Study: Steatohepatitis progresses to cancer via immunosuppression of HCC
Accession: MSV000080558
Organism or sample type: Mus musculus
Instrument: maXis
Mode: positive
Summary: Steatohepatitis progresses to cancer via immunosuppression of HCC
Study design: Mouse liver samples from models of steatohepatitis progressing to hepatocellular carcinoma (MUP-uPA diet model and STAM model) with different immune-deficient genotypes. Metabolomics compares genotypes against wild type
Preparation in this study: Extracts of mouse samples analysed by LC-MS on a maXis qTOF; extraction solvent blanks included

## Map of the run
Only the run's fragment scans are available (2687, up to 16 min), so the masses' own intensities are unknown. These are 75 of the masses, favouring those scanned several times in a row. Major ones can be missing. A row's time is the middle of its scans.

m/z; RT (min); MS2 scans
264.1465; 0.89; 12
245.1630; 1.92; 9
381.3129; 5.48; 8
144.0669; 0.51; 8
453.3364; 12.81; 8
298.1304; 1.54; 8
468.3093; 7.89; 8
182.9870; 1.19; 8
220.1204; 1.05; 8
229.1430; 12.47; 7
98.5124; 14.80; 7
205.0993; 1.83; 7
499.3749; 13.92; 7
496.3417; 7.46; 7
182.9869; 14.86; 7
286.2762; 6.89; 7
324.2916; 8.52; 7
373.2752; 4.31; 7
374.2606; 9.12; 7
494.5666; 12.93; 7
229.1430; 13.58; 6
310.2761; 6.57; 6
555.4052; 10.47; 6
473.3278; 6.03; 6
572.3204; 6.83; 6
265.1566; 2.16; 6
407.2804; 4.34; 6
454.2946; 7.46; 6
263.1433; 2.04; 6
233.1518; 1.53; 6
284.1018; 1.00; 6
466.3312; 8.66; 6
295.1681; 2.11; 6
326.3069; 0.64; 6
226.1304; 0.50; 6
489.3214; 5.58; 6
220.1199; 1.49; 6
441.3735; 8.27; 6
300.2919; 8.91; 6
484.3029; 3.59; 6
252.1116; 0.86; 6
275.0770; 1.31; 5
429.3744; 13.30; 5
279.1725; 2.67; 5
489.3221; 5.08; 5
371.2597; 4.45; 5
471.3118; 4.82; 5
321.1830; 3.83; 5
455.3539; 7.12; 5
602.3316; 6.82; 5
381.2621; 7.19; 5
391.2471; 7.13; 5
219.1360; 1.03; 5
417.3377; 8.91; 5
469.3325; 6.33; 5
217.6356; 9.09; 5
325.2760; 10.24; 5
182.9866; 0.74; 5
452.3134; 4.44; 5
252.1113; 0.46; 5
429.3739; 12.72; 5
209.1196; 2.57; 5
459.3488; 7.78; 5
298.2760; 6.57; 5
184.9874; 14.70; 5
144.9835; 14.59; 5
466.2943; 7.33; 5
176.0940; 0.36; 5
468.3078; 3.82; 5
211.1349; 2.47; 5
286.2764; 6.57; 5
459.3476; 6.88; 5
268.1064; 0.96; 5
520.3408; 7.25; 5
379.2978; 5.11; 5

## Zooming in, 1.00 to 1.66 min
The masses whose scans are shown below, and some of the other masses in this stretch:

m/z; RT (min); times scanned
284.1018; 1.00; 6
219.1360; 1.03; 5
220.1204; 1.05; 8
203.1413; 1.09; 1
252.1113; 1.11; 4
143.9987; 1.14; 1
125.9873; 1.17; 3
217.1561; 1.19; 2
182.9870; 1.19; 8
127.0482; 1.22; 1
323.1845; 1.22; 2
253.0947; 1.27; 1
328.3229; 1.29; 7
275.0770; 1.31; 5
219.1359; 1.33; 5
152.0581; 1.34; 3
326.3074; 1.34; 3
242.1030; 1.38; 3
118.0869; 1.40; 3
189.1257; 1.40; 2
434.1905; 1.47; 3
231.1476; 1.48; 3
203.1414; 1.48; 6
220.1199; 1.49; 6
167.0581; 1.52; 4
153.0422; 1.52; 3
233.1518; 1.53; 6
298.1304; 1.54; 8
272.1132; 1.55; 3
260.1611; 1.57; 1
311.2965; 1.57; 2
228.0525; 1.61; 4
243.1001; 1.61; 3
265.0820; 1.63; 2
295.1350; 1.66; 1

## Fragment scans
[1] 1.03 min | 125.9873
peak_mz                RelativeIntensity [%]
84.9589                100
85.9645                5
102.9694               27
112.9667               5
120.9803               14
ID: Likely inorganic or metal-containing ion. Estimated probability 0.80.

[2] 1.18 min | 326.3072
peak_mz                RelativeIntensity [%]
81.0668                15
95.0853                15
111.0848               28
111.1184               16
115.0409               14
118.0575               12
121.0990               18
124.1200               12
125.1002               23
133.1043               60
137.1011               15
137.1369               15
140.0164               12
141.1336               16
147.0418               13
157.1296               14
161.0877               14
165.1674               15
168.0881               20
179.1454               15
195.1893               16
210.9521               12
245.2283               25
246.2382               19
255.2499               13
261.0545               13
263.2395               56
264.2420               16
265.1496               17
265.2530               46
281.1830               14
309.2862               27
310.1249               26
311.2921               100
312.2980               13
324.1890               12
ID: Tentative composition C20H40NO2+. Some main peaks are unassigned, so the spectrum may be mixed.

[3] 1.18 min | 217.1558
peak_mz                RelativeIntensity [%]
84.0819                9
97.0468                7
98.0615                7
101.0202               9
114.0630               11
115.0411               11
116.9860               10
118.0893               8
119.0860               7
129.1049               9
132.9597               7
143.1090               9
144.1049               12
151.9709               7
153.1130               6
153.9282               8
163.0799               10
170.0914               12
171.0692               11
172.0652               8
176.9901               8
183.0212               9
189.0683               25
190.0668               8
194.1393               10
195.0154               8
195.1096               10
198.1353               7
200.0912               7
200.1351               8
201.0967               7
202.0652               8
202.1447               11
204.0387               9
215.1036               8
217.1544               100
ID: Tentative composition C10H21N2O3+. A better scan would help confirm this.

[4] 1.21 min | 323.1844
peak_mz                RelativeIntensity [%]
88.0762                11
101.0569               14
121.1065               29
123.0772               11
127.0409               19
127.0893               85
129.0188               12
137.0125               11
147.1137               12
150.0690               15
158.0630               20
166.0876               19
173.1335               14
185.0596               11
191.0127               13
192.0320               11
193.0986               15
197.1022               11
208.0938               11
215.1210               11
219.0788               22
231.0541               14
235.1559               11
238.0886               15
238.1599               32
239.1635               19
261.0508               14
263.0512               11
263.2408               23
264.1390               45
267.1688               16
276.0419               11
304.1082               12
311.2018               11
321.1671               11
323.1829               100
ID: By mass alone: 173.1335 C13H17+, 88.0762 C4H10NO+.

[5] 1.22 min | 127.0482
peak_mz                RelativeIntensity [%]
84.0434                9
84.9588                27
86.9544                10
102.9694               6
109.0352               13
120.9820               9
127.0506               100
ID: Tentative composition C5H7N2O2+.

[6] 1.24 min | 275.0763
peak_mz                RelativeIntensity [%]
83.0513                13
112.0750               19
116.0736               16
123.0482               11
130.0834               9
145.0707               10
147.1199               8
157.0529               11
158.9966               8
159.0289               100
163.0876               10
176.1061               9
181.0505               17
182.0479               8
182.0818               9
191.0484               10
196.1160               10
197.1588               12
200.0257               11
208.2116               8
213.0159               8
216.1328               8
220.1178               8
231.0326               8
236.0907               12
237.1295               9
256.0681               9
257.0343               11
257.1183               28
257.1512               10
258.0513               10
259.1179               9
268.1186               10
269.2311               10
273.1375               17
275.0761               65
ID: C10H12N4NaO4+; most likely C10H12N4O4 as [M+Na]+. No structure assigned. This ion alone may not settle the call. Estimated probability 0.82.
Annotated peaks:
157.0529: C8H5N4+
159.0289: C5H4N4NaO+
163.0876: C9H11N2O+
182.0818: C9H12NO3+ loss of CN3NaO
258.0513: C10H9N3NaO4+ loss of NH3
275.0761: C10H12N4NaO4+ (precursor)

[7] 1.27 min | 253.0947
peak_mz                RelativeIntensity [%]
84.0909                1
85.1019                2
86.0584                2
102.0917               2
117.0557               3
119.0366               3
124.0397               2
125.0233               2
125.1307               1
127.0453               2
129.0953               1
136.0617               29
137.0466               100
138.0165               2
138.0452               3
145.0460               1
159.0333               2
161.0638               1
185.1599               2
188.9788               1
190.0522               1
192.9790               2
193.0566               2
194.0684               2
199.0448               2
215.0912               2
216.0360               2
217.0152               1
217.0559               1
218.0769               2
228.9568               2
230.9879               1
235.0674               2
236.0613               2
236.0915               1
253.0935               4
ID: Appears at about the same time as scan 6, and together they fit one molecule, C10H12N4O4, as [M+Na]+ there and [M+H]+ here. Tentatively Deoxyinosine, O=c1[nH]cnc2c1ncn2C1CC(O)C(CO)O1 (C10H12N4O4, [M+H]+). Estimated probability 0.59. Class: Purine nucleosides.
Annotated peaks:
136.0617: C4H10NO4+
137.0466: C5H5N4O+
253.0935: C10H13N4O4+ (precursor)
Chance of each structure for C10H12N4O4 [M+H]+:
Deoxyinosine, O=c1[nH]cnc2c1ncn2C1CC(O)C(CO)O1, p=59%
not listed, p=41%

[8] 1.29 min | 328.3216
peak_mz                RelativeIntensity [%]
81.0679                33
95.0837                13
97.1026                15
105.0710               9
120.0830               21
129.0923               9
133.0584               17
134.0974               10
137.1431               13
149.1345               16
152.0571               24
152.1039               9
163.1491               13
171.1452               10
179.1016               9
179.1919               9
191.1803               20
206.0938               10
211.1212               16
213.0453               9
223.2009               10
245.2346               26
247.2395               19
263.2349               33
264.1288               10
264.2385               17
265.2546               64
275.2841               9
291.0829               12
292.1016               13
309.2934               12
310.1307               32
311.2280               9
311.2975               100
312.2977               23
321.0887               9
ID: The ion is C20H42NO2+. Some main peaks are unassigned, so the spectrum may be mixed.

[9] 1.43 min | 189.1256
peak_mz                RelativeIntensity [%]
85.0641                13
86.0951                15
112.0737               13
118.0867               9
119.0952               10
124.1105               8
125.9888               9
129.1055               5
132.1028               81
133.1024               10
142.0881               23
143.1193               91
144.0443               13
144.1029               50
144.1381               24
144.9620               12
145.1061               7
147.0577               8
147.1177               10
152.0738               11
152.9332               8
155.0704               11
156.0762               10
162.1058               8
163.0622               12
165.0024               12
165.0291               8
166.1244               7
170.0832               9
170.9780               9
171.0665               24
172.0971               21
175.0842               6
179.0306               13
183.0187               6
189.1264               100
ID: Precursor loses CH2O2 to 143.1193. By mass alone: 147.1177 C11H15+, 143.1193 C7H15N2O+, 142.0881 C7H12NO2+, 133.1024 C10H13+, 118.0867 C5H12NO2+.

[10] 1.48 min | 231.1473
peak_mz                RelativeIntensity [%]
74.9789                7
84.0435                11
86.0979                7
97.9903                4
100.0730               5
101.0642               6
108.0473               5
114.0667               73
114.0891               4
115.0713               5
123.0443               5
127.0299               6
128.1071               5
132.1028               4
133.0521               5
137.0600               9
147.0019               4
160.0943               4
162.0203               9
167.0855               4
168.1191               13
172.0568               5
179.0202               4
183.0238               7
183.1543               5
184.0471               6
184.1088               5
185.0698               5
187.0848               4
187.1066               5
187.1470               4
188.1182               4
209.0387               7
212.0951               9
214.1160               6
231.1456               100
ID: Tentative composition C9H19N4O3+. A better scan would help confirm this. Estimated probability 0.81.
Annotated peaks:
86.0979: C5H12N+
114.0667: C4H8N3O+
123.0443: C7H7O2+
128.1071: C7H14NO+
132.1028: C6H14NO2+ loss of C3H5N3O
133.0521: C6H5N4+
184.1088: C8H14N3O2+ loss of CH5NO
187.0848: C6H11N4O3+ loss of C3H8
231.1456: C9H19N4O3+ (precursor)

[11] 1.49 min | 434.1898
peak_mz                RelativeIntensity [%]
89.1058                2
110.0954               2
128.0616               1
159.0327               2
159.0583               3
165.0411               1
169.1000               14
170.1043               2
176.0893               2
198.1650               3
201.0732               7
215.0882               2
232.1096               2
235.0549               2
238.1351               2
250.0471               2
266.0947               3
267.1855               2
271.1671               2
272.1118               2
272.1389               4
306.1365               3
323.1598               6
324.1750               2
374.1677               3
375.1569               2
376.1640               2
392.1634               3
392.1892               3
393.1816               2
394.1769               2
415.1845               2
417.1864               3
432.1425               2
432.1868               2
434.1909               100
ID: C17H32N5O4S2+; most likely C17H31N5O4S2 as [M+H]+. No structure assigned. A better scan would help confirm this. Estimated probability 0.78.
Annotated peaks:
159.0583: C6H11N2OS+
201.0732: C13H13S+
232.1096: C12H14N3O2+
235.0549: C11H11N2O2S+
267.1855: C10H27N4O2S+
271.1671: C13H23N2O4+
323.1598: C12H27N4O2S2+
324.1750: C16H26N3O2S+
374.1677: C15H28N5O2S2+ loss of C2H4O2
434.1909: C17H32N5O4S2+ (precursor)

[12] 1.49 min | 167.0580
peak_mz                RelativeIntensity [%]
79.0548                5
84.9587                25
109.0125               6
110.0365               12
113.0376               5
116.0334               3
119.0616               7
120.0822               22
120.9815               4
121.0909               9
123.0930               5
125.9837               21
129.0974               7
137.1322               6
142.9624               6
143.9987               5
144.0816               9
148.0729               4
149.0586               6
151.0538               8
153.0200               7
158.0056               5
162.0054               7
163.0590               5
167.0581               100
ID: Tentative composition C6H7N4O2+. This spectrum alone may not be enough to confirm it.

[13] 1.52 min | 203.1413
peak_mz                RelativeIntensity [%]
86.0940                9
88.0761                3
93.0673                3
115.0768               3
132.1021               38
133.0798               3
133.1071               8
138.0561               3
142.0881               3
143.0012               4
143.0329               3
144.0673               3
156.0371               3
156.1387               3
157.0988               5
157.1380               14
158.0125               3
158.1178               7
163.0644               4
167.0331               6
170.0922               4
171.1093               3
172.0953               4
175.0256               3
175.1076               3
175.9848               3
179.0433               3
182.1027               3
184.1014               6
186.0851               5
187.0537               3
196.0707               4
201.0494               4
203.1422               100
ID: Precursor loses C2H6O to 157.0988. By mass alone: 142.0881 C7H12NO2+, 115.0768 C6H11O2+, 88.0761 C4H10NO+.

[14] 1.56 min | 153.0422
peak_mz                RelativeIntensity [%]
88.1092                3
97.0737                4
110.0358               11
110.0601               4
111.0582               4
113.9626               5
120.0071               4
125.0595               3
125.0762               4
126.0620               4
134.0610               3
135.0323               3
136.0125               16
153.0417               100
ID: The ion is C5H5N4O2+.

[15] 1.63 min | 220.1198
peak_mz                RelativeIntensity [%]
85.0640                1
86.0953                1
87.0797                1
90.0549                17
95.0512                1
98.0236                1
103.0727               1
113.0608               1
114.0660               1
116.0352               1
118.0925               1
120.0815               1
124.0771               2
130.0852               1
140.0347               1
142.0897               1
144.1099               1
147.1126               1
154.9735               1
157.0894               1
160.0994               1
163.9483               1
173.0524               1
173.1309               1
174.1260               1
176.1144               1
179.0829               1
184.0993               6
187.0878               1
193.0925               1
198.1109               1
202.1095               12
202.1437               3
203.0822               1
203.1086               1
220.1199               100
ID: [M+H]+ of C9H17NO5, probably pantothenic acid, CC(C)(CO)C(O)C(=O)NCCC(=O)O. Estimated probability 0.89. Class: Organooxygen compounds.
Annotated peaks:
85.0640: C5H9O+
87.0797: C5H11O+
90.0549: C3H8NO2+
98.0236: C4H4NO2+
113.0608: C6H9O2+
116.0352: C4H6NO3+
120.0815: C8H10N+
124.0771: C7H10NO+
202.1095: C9H16NO4+ loss of H2O
220.1199: C9H18NO5+ (precursor)
Chance of each structure for C9H17NO5 [M+H]+:
pantothenic acid, CC(C)(CO)C(O)C(=O)NCCC(=O)O, p=89%
not listed, p=11%

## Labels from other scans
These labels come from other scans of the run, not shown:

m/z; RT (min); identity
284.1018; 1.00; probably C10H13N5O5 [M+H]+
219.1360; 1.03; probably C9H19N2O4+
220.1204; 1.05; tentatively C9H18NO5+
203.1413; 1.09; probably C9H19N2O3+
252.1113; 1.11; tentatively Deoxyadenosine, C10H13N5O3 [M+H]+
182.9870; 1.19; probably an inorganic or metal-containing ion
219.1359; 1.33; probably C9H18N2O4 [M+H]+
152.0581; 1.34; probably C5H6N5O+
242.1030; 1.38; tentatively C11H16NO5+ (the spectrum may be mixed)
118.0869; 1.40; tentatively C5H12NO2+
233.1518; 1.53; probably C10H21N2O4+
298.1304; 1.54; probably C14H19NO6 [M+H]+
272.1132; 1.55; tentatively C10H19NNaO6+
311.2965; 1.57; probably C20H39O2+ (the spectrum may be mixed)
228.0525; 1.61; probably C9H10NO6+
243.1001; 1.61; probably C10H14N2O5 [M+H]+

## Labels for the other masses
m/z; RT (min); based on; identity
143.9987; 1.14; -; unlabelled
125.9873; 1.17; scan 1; probably an inorganic or metal-containing ion
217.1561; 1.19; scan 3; tentatively C10H21N2O3+
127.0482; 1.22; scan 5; tentatively C5H7N2O2+
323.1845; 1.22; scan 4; unlabelled
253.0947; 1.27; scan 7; tentatively Deoxyinosine, C10H12N4O4 [M+H]+
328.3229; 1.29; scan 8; probably C20H42NO2+ (the spectrum may be mixed)
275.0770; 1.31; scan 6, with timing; probably [M+Na]+ of the molecule that gives 253.0947 (tentatively Deoxyinosine)
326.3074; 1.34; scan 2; tentatively C20H40NO2+ (the spectrum may be mixed)
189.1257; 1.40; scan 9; unlabelled
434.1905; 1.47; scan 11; probably C17H31N5O4S2 [M+H]+
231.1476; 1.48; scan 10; tentatively C9H19N4O3+
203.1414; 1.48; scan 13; unlabelled
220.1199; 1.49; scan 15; likely pantothenic acid, C9H17NO5 [M+H]+
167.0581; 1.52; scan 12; tentatively C6H7N4O2+
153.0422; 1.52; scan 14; probably C5H5N4O2+
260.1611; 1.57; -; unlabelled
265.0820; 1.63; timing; probably [M+Na]+ of the molecule that gives 243.1001 (C10H14N2O5)
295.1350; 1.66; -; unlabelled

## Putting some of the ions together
- At 1.27 min, 2 masses probably come from one molecule, tentatively Deoxyinosine (C10H12N4O4): 253.0947 [M+H]+ and 275.0770 [M+Na]+.
- At 1.61 min, 2 masses probably come from one molecule, C10H14N2O5: 243.1001 [M+H]+ and 265.0820 [M+Na]+.